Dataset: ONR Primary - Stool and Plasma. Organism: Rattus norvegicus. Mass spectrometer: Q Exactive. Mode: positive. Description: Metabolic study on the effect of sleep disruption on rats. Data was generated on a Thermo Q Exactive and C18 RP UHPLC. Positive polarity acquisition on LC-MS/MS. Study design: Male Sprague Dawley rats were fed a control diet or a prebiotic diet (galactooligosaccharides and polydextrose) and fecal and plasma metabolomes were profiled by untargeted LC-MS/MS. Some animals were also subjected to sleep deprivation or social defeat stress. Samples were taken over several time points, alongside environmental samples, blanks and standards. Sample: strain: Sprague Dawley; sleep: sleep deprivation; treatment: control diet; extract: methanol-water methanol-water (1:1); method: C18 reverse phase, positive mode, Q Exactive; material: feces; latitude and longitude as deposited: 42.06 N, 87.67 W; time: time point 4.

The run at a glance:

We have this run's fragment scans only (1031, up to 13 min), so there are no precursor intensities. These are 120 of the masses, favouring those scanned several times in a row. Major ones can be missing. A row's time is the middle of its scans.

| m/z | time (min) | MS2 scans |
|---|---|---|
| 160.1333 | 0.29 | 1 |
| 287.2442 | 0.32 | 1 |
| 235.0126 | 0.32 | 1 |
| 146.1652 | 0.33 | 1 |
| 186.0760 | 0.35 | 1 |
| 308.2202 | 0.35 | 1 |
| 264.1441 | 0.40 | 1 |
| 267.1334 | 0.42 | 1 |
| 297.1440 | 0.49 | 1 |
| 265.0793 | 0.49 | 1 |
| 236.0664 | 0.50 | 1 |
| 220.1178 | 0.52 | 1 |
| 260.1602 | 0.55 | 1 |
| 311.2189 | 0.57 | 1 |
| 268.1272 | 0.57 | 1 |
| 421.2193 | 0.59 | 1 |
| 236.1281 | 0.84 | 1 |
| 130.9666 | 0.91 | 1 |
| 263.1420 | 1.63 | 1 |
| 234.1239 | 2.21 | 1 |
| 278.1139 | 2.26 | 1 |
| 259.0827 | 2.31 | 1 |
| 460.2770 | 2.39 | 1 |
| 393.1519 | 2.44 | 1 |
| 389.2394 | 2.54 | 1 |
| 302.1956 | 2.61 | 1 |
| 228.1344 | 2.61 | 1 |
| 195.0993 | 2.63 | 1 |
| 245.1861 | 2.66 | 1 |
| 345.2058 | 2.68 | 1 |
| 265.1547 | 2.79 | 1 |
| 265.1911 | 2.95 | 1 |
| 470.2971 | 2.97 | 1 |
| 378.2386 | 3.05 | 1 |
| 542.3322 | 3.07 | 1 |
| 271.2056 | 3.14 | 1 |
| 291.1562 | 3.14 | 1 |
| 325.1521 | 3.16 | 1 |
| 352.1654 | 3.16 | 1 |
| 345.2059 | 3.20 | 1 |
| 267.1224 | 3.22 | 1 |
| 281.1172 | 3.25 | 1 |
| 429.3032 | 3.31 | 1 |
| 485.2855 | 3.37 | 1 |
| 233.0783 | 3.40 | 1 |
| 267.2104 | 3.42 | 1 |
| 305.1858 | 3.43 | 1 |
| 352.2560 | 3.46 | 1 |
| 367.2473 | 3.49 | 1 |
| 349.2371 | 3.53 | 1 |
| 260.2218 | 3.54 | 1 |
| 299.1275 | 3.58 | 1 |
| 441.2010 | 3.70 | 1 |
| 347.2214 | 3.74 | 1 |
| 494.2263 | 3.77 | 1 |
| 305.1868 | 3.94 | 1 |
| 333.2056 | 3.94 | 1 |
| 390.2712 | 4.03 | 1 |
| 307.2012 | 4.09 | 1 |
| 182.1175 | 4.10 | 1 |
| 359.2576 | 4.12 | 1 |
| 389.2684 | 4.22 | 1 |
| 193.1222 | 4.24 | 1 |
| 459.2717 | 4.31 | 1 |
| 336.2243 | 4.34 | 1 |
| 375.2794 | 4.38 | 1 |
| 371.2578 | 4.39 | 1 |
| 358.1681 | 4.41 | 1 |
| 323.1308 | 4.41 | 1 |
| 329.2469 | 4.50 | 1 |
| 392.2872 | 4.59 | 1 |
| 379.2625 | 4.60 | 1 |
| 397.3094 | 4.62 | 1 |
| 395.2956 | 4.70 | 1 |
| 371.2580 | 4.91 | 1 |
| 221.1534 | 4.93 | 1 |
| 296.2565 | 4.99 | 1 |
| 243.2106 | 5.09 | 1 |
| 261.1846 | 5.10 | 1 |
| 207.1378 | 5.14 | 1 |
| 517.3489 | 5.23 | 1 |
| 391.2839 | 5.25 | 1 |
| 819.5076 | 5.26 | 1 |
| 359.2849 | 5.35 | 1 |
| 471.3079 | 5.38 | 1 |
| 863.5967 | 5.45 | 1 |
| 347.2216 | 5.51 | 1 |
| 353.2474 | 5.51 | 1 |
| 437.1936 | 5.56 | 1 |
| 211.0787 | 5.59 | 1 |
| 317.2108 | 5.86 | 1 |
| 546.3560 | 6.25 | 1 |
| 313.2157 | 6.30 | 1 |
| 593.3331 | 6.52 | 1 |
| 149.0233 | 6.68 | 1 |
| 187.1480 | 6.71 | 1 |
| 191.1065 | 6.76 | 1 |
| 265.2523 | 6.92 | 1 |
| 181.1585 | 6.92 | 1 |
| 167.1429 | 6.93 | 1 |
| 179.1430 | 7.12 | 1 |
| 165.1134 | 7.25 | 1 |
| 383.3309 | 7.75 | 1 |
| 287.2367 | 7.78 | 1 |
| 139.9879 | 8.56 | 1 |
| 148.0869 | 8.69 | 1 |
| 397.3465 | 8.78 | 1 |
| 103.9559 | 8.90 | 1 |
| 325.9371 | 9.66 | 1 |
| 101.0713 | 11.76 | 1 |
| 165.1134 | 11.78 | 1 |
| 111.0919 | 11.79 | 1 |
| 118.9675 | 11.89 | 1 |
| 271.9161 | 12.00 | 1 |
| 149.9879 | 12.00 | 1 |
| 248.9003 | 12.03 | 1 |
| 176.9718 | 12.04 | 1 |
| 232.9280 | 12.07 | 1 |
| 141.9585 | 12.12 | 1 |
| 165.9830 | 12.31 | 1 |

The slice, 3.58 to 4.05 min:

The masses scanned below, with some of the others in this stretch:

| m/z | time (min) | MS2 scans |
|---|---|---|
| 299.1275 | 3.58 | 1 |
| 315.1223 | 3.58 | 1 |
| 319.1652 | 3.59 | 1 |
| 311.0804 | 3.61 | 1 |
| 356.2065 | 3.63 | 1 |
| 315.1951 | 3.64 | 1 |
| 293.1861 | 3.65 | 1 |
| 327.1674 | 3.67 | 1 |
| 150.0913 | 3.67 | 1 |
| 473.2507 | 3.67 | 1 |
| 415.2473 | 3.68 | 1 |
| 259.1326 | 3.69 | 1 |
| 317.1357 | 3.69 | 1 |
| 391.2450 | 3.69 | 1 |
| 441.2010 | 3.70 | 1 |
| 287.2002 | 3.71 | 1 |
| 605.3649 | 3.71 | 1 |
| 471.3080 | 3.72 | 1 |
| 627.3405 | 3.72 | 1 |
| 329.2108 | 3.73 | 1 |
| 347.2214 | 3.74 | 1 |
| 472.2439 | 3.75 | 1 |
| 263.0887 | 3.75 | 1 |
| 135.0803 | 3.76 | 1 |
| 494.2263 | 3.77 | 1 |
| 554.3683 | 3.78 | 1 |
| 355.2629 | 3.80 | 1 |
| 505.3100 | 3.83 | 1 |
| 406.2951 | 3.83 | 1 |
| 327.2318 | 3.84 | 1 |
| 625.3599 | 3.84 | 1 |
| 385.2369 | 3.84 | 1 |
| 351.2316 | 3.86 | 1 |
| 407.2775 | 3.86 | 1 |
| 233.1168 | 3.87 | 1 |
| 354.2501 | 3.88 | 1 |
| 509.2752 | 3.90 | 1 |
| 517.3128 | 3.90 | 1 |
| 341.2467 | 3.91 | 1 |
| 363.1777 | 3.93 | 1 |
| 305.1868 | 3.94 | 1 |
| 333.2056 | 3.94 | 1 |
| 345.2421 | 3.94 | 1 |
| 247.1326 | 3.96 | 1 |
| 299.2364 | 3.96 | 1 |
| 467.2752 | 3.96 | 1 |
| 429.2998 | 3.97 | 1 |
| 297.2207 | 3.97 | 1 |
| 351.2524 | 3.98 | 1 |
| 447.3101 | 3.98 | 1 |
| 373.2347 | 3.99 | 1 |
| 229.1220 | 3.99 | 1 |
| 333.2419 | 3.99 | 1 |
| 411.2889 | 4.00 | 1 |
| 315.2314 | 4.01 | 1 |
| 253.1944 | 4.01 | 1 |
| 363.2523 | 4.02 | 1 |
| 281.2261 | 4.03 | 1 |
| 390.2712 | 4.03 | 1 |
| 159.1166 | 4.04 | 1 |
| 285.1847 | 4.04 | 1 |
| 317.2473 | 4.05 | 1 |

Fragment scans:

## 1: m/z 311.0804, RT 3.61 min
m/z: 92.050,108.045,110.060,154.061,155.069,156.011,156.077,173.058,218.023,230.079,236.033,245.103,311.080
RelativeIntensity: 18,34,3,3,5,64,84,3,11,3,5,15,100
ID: [M+H]+ of Sulfadimethoxine (C12H14N4O4S); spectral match. c1cc(S(=O)(=O)Nc2cc(OC)nc(OC)n2)ccc1N Ambiguous: Sulfadoxine (COc1ncnc(NS(=O)(=O)c2ccc(N)cc2)c1OC) fits too.
Fragment ions: 92.050: C6H6N+; 108.045: C6H6NO+; 110.060: C6H8NO+; 154.061: C6H8N3O2+; 156.011: C6H6NO2S+; 156.077: C6H10N3O2+; 218.023: C6H8N3O4S+; 245.103: C12H13N4O2+; 311.080: C12H15N4O4S+ (precursor)

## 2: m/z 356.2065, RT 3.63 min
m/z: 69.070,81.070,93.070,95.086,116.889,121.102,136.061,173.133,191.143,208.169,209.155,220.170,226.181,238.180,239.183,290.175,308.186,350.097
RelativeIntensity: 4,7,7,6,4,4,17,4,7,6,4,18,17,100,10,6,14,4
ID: Ion C18H30NO6+, likely [M+H]+ of C18H29NO6; structure open. Confidence 0.71.
Fragment ions: 69.070: C5H9+; 81.070: C6H9+; 93.070: C7H9+; 95.086: C7H11+; 121.102: C9H13+; 136.061: C4H10NO4+; 173.133: C13H17+; 191.143: C13H19O+; 220.170: C14H22NO+; 226.181: C13H24NO2+; 238.180: C14H24NO2+; 290.175: C17H24NO3+; 308.186: C17H26NO4+

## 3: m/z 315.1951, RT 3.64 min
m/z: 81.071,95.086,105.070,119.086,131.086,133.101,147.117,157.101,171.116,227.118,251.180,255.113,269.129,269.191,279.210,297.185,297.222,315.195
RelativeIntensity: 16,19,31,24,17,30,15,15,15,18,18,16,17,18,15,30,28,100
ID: The ion is C20H27O3+. Confidence 1.00.
Fragment ions: 81.071: C6H9+; 95.086: C7H11+; 105.070: C8H9+; 119.086: C9H11+; 131.086: C10H11+; 133.101: C10H13+; 147.117: C11H15+; 157.101: C12H13+; 251.180: C19H23+; 269.191: C19H25O+; 297.185: C20H25O2+; 315.195: C20H27O3+ (precursor)

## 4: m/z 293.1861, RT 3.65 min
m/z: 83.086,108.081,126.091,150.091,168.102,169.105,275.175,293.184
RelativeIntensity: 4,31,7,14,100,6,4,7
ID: The ion is C16H25N2O3+. Confidence 0.98.
Fragment ions: 83.086: C6H11+; 108.081: C7H10N+; 126.091: C7H12NO+; 150.091: C9H12NO+; 168.102: C9H14NO2+; 275.175: C16H23N2O2+; 293.184: C16H25N2O3+ (precursor)

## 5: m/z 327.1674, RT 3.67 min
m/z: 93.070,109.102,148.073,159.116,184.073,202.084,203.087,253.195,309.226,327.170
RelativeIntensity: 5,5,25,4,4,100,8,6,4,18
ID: Tentative composition C17H24N2NaO3+. Confidence 0.69.
Fragment ions: 93.070: C7H9+; 109.102: C8H13+; 148.073: C7H11NNaO+; 202.084: C10H13NNaO2+; 327.170: C17H24N2NaO3+ (precursor)

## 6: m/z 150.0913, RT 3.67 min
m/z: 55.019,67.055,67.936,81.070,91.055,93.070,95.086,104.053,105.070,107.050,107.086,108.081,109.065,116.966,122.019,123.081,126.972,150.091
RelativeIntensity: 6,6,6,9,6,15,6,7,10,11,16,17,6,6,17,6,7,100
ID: The ion is C9H12NO+. Confidence 0.98.
Fragment ions: 55.019: C3H3O+; 67.055: C5H7+; 81.070: C6H9+; 91.055: C7H7+; 93.070: C7H9+; 95.086: C7H11+; 105.070: C8H9+; 107.050: C7H7O+; 107.086: C8H11+; 108.081: C7H10N+; 109.065: C7H9O+; 123.081: C8H11O+; 150.091: C9H12NO+ (precursor)

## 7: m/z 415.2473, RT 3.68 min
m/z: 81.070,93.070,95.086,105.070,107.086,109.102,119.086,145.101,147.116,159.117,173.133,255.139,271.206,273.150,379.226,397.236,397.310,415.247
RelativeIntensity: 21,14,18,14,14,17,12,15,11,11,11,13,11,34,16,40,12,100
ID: The ion is C25H35O5+. Confidence 0.98.
Fragment ions: 81.070: C6H9+; 93.070: C7H9+; 95.086: C7H11+; 105.070: C8H9+; 107.086: C8H11+; 109.102: C8H13+; 119.086: C9H11+; 145.101: C11H13+; 147.116: C11H15+; 159.117: C12H15+; 173.133: C13H17+; 255.139: C17H19O2+; 271.206: C19H27O+; 273.150: C17H21O3+; 379.226: C25H31O3+; 415.247: C25H35O5+ (precursor)

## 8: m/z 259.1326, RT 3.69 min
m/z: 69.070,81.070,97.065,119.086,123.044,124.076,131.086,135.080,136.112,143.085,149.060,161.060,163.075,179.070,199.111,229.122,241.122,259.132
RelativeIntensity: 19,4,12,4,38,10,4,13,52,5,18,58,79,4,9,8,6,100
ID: The ion is C16H19O3+. Confidence 1.00.
Fragment ions: 69.070: C5H9+; 81.070: C6H9+; 97.065: C6H9O+; 119.086: C9H11+; 123.044: C7H7O2+; 131.086: C10H11+; 135.080: C9H11O+; 143.085: C11H11+; 149.060: C9H9O2+; 161.060: C10H9O2+; 163.075: C10H11O2+; 179.070: C10H11O3+; 199.111: C14H15O+; 229.122: C15H17O2+; 241.122: C16H17O2+; 259.132: C16H19O3+ (precursor)

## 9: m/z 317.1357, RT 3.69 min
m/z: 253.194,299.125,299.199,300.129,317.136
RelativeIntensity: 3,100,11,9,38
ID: Ion C16H22NaO5+, likely [M+Na]+ of C16H22O5; structure open. Confidence 0.95.
Fragment ions: 299.125: C16H20NaO4+; 317.136: C16H22NaO5+ (precursor)

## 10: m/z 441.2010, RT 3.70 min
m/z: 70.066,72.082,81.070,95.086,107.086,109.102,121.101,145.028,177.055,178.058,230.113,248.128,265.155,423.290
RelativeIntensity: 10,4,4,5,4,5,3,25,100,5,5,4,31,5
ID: C24H28N2O6, [M+H]+: Diferuloyl putrescine or an isomer (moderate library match). COc1cc(C=CC(=O)NCCCCNC(=O)C=Cc2ccc(O)c(OC)c2)ccc1O.
Fragment ions: 145.028: C9H5O2+; 177.055: C10H9O3+; 248.128: C14H18NO3+; 265.155: C14H21N2O3+

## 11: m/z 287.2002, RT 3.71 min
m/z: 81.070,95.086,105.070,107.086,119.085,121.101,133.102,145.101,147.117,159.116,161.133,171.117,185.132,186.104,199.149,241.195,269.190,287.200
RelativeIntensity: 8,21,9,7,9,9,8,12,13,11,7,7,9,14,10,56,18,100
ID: The ion is C19H27O2+. Confidence 1.00.
Fragment ions: 81.070: C6H9+; 95.086: C7H11+; 105.070: C8H9+; 107.086: C8H11+; 119.085: C9H11+; 121.101: C9H13+; 133.102: C10H13+; 145.101: C11H13+; 147.117: C11H15+; 159.116: C12H15+; 161.133: C12H17+; 171.117: C13H15+; 185.132: C14H17+; 186.104: C13H14O+•; 199.149: C15H19+; 241.195: C18H25+; 269.190: C19H25O+; 287.200: C19H27O2+ (precursor)

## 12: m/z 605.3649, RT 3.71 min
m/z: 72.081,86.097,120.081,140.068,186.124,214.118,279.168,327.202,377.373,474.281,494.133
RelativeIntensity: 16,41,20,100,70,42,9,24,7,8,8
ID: Ion C30H49N6O7+, likely [M+H]+ of C30H48N6O7; structure open. Confidence 0.96.
Fragment ions: 72.081: C4H10N+; 86.097: C5H12N+; 120.081: C8H10N+; 186.124: C8H16N3O2+; 214.118: C9H16N3O3+; 327.202: C15H27N4O4+

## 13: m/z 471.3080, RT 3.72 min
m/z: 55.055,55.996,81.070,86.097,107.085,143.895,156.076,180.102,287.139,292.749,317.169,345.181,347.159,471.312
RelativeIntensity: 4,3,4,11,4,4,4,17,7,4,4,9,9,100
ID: Low-mass fragments fit 107.085 C8H11+, 86.097 C5H12N+, 81.070 C6H9+. Commonly read as 86.097 (leucine or isoleucine immonium), though other structures fit. No confident formula. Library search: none.

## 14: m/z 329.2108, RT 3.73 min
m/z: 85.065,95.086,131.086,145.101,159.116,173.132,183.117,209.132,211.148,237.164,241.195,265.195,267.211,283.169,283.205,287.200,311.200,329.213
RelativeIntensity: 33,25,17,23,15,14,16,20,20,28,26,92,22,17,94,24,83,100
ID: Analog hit: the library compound | CC1(C(=O)O)CCCC2(C)C1CCC13CC(CCC21)C1(CO)OC31 | [M+H-H2O]+ | delta +12.0000 | +C. That gives C21H29O3+. The link is tentative.
Fragment ions: 95.086: C7H11+; 131.086: C10H11+; 145.101: C11H13+; 159.116: C12H15+; 173.132: C13H17+; 183.117: C14H15+; 209.132: C16H17+; 211.148: C16H19+; 237.164: C18H21+; 241.195: C18H25+; 265.195: C20H25+; 283.205: C20H27O+; 287.200: C19H27O2+; 311.200: C21H27O2+; 329.213: C21H29O3+ (precursor)

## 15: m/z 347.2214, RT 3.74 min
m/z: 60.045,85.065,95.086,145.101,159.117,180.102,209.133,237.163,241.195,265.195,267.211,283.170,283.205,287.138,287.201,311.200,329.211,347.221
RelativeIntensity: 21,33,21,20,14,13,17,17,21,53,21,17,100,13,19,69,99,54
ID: Ion C21H31O4+, likely [M+H]+ of C21H30O4; structure open. Confidence 0.81.
Fragment ions: 85.065: C5H9O+; 95.086: C7H11+; 145.101: C11H13+; 159.117: C12H15+; 237.163: C18H21+; 241.195: C18H25+; 265.195: C20H25+; 267.211: C20H27+; 283.170: C19H23O2+; 283.205: C20H27O+; 287.201: C19H27O2+; 311.200: C21H27O2+; 329.211: C21H29O3+; 347.221: C21H31O4+ (precursor)

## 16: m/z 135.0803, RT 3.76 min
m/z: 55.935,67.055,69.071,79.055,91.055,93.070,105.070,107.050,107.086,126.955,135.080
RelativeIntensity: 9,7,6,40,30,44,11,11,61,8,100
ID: The ion is C9H11O+. Confidence 1.00.
Fragment ions: 67.055: C5H7+; 69.071: C5H9+; 79.055: C6H7+; 91.055: C7H7+; 93.070: C7H9+; 105.070: C8H9+; 107.050: C7H7O+; 107.086: C8H11+; 135.080: C9H11O+ (precursor)

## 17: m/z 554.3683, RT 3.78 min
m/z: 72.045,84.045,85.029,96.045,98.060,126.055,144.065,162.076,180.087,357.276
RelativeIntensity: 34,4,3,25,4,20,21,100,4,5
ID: Ion C30H52NO8+, likely [M+H]+ of C30H51NO8; structure open. Confidence 0.90.
Fragment ions: 72.045: C3H6NO+; 84.045: C4H6NO+; 96.045: C5H6NO+; 98.060: C5H8NO+; 126.055: C6H8NO2+; 144.065: C6H10NO3+; 162.076: C6H12NO4+

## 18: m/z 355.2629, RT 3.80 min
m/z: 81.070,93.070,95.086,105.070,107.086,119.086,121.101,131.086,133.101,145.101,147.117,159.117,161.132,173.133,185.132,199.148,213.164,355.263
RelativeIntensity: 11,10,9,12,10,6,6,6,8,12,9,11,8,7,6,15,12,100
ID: The ion is C24H35O2+. Confidence 1.00. Class: Steroids and steroid derivatives.
Fragment ions: 81.070: C6H9+; 93.070: C7H9+; 95.086: C7H11+; 105.070: C8H9+; 107.086: C8H11+; 119.086: C9H11+; 121.101: C9H13+; 131.086: C10H11+; 133.101: C10H13+; 145.101: C11H13+; 147.117: C11H15+; 159.117: C12H15+; 161.132: C12H17+; 173.133: C13H17+; 185.132: C14H17+; 199.148: C15H19+; 213.164: C16H21+; 355.263: C24H35O2+ (precursor)

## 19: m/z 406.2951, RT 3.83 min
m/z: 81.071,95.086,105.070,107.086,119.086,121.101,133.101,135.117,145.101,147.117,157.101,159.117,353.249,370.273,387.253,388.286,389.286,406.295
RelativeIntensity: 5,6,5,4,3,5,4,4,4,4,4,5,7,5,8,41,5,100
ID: Ion C24H40NO4+, likely [M+H]+ of C24H39NO4; structure open. Confidence 0.75. Class: Steroids and steroid derivatives.
Fragment ions: 81.071: C6H9+; 95.086: C7H11+; 105.070: C8H9+; 107.086: C8H11+; 119.086: C9H11+; 121.101: C9H13+; 133.101: C10H13+; 135.117: C10H15+; 145.101: C11H13+; 147.117: C11H15+; 157.101: C12H13+; 159.117: C12H15+; 353.249: C24H33O2+; 370.273: C24H36NO2+; 388.286: C24H38NO3+; 406.295: C24H40NO4+ (precursor)
Structure candidates for C24H39NO4 [M+H]+, most likely first: CC(CCC(=O)O)C1CCC2C3C(=NO)CC4CC(O)CCC4(C)C3CCC12C, p=0.13; CC(CCC(=O)O)C1CCC2C3NC(=O)CC4CC(O)CCC4(C)C3CCC12C, p=0.10; CC(CCC(=O)O)C1CCC2C3CCC4CC(O)CCC4(C)C3CC(=O)NC12C, p=0.06; CC(CCC(=O)O)C1CCC2C3C(N)C(=O)C4CC(O)CCC4(C)C3CCC12C (in silico), p=0.06; CC(CCC(=O)O)C1CCC2C1(C)CCC1C3(C)CCC(O)CC3CC(=O)C12N, p=0.04; something else, p=0.61

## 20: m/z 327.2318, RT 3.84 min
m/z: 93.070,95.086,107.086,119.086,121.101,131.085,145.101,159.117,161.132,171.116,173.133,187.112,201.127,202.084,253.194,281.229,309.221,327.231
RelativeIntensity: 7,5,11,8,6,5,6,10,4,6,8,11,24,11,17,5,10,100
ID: The ion is C22H31O2+. Confidence 0.99.
Fragment ions: 93.070: C7H9+; 95.086: C7H11+; 107.086: C8H11+; 119.086: C9H11+; 121.101: C9H13+; 131.085: C10H11+; 145.101: C11H13+; 159.117: C12H15+; 161.132: C12H17+; 171.116: C13H15+; 173.133: C13H17+; 187.112: C13H15O+; 201.127: C14H17O+; 309.221: C22H29O+; 327.231: C22H31O2+ (precursor)
Structure candidates for C22H30O2 [M+H]+, most likely first: CC(C=CC1=C(C)C2CCC2CC1(C)C)=CC=CC(C)=CC(=O)O, p=0.11; something else, p=0.89

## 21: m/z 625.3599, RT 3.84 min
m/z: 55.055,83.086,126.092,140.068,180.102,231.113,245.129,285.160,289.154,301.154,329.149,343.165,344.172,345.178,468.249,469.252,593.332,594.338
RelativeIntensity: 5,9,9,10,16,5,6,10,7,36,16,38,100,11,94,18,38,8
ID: Ion C34H49N4O7+, likely [M+H]+ of C34H48N4O7; structure open. Confidence 0.97.
Fragment ions: 55.055: C4H7+; 83.086: C6H11+; 126.092: C7H12NO+; 180.102: C10H14NO2+; 231.113: C13H15N2O2+; 245.129: C14H17N2O2+; 285.160: C17H21N2O2+; 289.154: C16H21N2O3+; 301.154: C17H21N2O3+; 329.149: C18H21N2O4+; 343.165: C19H23N2O4+; 344.172: C19H24N2O4+•; 468.249: C26H34N3O5+; 593.332: C33H45N4O6+

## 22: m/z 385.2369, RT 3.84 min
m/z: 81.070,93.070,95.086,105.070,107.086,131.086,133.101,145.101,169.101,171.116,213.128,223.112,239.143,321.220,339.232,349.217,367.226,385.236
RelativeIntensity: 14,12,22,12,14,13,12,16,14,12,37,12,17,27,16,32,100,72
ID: The ion is C24H33O4+. Confidence 0.96.
Fragment ions: 81.070: C6H9+; 93.070: C7H9+; 95.086: C7H11+; 105.070: C8H9+; 107.086: C8H11+; 131.086: C10H11+; 133.101: C10H13+; 145.101: C11H13+; 169.101: C13H13+; 171.116: C13H15+; 213.128: C15H17O+; 223.112: C16H15O+; 239.143: C17H19O+; 339.232: C23H31O2+; 349.217: C24H29O2+; 367.226: C24H31O3+; 385.236: C24H33O4+ (precursor)

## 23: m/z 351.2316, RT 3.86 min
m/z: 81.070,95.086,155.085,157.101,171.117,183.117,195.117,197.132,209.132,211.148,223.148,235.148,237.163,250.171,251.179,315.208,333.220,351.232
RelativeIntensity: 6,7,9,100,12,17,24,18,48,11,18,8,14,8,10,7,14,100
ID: The ion is C24H31O2+. Confidence 0.96.
Fragment ions: 81.070: C6H9+; 95.086: C7H11+; 155.085: C12H11+; 157.101: C12H13+; 171.117: C13H15+; 183.117: C14H15+; 195.117: C15H15+; 197.132: C15H17+; 209.132: C16H17+; 211.148: C16H19+; 223.148: C17H19+; 235.148: C18H19+; 237.163: C18H21+; 351.232: C24H31O2+ (precursor)

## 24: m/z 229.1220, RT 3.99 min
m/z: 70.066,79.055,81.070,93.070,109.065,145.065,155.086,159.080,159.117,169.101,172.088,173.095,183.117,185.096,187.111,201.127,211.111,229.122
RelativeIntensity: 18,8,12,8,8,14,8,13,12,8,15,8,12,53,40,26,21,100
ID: Neutral losses: H2O to 211.111, CO to 201.127, C2H2O to 187.111, CH2O2 to 183.117. Low-mass fragments fit 169.101 C13H13+, 159.117 C12H15+, 159.080 C11H11O+, 155.086 C12H11+, 109.065 C7H9O+, 93.070 C7H9+, 81.070 C6H9+, 79.055 C6H7+, 70.066 C4H8N+. Commonly read as 70.066 (proline immonium), though other structures fit. No confident formula. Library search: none.

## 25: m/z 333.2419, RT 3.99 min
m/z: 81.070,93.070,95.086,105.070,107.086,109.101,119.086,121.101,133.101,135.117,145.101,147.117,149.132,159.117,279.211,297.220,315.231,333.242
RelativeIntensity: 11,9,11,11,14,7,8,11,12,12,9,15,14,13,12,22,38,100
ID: [M+H]+ of C21H32O3; a weak lead is Alfaxalone, CC(=O)C1CCC2C3CCC4CC(O)CCC4(C)C3C(=O)CC12C or something close to it. Confidence 0.67.
Fragment ions: 81.070: C6H9+; 93.070: C7H9+; 95.086: C7H11+; 105.070: C8H9+; 107.086: C8H11+; 109.101: C8H13+; 119.086: C9H11+; 121.101: C9H13+; 133.101: C10H13+; 135.117: C10H15+; 145.101: C11H13+; 147.117: C11H15+; 149.132: C11H17+; 159.117: C12H15+; 279.211: C21H27+; 315.231: C21H31O2+; 333.242: C21H33O3+ (precursor)
Structure candidates for C21H32O3 [M+H]+, most likely first: Alfaxalone, CC(=O)C1CCC2C3CCC4CC(O)CCC4(C)C3C(=O)CC12C, p=0.29; CC(=O)C1CCC2C3CCC4CC(O)CCC4(C)C3C3OC3C12C, p=0.07; CC(=O)C1CCC2C3CCC4CC(O)CCC4(C)C34OC4CC12C, p=0.05; CC1OC2C(=O)C3C(CCC4CC(O)CCC43C)C3CCC1C23C, p=0.05; CC(=O)C1CCC2C3CCC4CCC(O)CC4(C)C3C(=O)CC12C, p=0.05; something else, p=0.49

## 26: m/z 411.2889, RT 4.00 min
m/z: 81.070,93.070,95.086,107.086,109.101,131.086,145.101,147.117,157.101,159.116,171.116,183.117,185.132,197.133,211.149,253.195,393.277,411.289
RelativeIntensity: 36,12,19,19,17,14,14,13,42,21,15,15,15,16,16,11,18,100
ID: Ion C27H39O3+, likely [M+H-2H2O]+ of C27H42O5; structure open. Confidence 0.80.
Fragment ions: 81.070: C6H9+; 93.070: C7H9+; 95.086: C7H11+; 107.086: C8H11+; 109.101: C8H13+; 131.086: C10H11+; 145.101: C11H13+; 147.117: C11H15+; 157.101: C12H13+; 159.116: C12H15+; 171.116: C13H15+; 183.117: C14H15+; 185.132: C14H17+; 197.133: C15H17+; 211.149: C16H19+; 253.195: C19H25+; 411.289: C27H39O3+ (precursor)

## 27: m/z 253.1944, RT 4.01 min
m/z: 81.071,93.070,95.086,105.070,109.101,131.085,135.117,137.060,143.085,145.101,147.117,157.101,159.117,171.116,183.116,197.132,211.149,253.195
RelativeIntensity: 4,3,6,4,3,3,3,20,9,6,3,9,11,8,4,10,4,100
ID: Tentative composition C19H25+. Confidence 0.50.
Fragment ions: 81.071: C6H9+; 93.070: C7H9+; 95.086: C7H11+; 105.070: C8H9+; 109.101: C8H13+; 131.085: C10H11+; 135.117: C10H15+; 143.085: C11H11+; 145.101: C11H13+; 147.117: C11H15+; 157.101: C12H13+; 159.117: C12H15+; 171.116: C13H15+; 183.116: C14H15+; 197.132: C15H17+; 211.149: C16H19+; 253.195: C19H25+ (precursor)
Structure candidates, most likely first: Dehydroepiandrosterone, CC12CCC3C(CC=C4CC(O)CCC43C)C1CCC2=O as [M+H-2H2O]+, p=0.07; CC12CCC(O)CC1=CCC1C2CCC23CC2=CCC13 as [M+H-H2O]+, p=0.05; CC12C=CCC1C1C(O)C=C3CC(O)CCC3(C)C1CC2 as [M+H-2H2O]+ (in silico), p=0.03; something else, p=0.85

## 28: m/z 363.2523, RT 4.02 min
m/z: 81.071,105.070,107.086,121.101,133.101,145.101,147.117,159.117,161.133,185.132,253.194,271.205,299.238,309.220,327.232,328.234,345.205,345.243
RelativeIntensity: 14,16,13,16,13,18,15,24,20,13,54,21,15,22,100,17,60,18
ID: Ion C22H35O4+, likely [M+H]+ of C22H34O4; structure open. Confidence 0.74. Class: Steroids and steroid derivatives.
Fragment ions: 81.071: C6H9+; 105.070: C8H9+; 107.086: C8H11+; 121.101: C9H13+; 133.101: C10H13+; 145.101: C11H13+; 147.117: C11H15+; 159.117: C12H15+; 161.133: C12H17+; 185.132: C14H17+; 253.194: C19H25+; 299.238: C21H31O+; 327.232: C22H31O2+; 345.243: C22H33O3+

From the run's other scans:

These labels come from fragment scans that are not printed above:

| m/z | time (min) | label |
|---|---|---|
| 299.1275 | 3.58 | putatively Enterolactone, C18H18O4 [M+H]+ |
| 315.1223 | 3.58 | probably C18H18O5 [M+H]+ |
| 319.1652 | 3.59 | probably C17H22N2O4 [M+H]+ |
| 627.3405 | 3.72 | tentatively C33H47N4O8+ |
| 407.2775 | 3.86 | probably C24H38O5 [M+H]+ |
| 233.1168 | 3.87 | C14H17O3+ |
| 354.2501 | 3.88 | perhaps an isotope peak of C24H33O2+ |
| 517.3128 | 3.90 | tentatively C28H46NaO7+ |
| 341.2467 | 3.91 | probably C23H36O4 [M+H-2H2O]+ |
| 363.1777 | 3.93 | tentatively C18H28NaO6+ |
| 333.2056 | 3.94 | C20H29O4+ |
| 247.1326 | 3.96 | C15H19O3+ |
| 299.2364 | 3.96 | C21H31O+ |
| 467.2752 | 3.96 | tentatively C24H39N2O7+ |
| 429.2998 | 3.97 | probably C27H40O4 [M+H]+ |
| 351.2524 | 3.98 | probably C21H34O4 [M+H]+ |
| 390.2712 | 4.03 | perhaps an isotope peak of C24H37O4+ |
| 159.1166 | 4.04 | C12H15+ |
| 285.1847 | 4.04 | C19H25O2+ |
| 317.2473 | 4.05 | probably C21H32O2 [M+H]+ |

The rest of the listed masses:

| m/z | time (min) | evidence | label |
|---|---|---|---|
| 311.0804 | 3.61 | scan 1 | putatively Sulfadimethoxine or an isomer, C12H14N4O4S [M+H]+, often an added standard |
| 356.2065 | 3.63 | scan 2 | probably C18H29NO6 [M+H]+ |
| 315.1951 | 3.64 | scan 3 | C20H27O3+ |
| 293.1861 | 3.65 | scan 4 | C16H25N2O3+ |
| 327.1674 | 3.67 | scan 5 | tentatively C17H24N2NaO3+ |
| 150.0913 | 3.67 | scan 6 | C9H12NO+ |
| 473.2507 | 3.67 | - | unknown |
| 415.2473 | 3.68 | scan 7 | C25H35O5+ |
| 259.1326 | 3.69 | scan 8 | C16H19O3+ |
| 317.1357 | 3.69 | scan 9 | probably C16H22O5 [M+Na]+ |
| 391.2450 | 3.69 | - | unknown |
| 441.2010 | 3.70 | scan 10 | tentatively Diferuloyl putrescine or an isomer, C24H28N2O6 [M+H]+ |
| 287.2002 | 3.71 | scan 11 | C19H27O2+ |
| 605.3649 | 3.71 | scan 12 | probably C30H48N6O7 [M+H]+ |
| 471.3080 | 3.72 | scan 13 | unknown |
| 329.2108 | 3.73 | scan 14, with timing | probably [M+H-H2O]+ of the molecule that gives 347.2214 (C21H30O4) |
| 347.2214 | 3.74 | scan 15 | probably C21H30O4 [M+H]+ |
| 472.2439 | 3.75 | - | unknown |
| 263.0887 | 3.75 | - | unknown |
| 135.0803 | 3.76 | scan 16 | C9H11O+ |
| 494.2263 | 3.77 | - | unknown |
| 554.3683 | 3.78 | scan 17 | probably C30H51NO8 [M+H]+ |
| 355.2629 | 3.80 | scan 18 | C24H35O2+ |
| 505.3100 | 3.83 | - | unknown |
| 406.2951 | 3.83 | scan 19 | probably C24H39NO4 [M+H]+ |
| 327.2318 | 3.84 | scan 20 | C22H31O2+ |
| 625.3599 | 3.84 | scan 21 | probably C34H48N4O7 [M+H]+ |
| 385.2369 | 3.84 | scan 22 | C24H33O4+ |
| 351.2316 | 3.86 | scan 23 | C24H31O2+ |
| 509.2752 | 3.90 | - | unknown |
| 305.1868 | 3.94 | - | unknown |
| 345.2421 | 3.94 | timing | probably [M+H-H2O]+ of the molecule that gives 363.2523 (C22H34O4) |
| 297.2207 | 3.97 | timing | probably [M+H-2H2O]+ of the molecule that gives 333.2419 (tentatively Alfaxalone or an isomer) |
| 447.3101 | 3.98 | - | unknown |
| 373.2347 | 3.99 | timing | probably [M+Na]+ of the molecule that gives 351.2524 (C21H34O4) |
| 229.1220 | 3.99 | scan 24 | unknown |
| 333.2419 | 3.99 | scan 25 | tentatively Alfaxalone or an isomer, C21H32O3 [M+H]+ |
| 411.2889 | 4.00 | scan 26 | probably C27H42O5 [M+H-2H2O]+ |
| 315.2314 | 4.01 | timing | probably [M+H-H2O]+ of the molecule that gives 333.2419 (tentatively Alfaxalone or an isomer) |
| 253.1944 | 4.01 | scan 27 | tentatively C19H25+ |
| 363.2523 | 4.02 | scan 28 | probably C22H34O4 [M+H]+ |
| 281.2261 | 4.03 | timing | probably [M+H-2H2O]+ of the molecule that gives 317.2473 (C21H32O2) |

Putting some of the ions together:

- At 3.74 min, 2 masses probably come from one molecule, C21H30O4: 347.2214 [M+H]+ and 329.2108 [M+H-H2O]+.
- At 3.98 min, 2 masses probably come from one molecule, C21H34O4: 351.2524 [M+H]+ and 373.2347 [M+Na]+.
- At 3.99 min, 3 masses probably come from one molecule, tentatively Alfaxalone or an isomer (C21H32O3): 333.2419 [M+H]+, 315.2314 [M+H-H2O]+ and 297.2207 [M+H-2H2O]+.
- At 4.02 min, 2 masses probably come from one molecule, C22H34O4: 363.2523 [M+H]+ and 345.2421 [M+H-H2O]+.
- At 4.05 min, 2 masses probably come from one molecule, C21H32O2: 317.2473 [M+H]+ and 281.2261 [M+H-2H2O]+.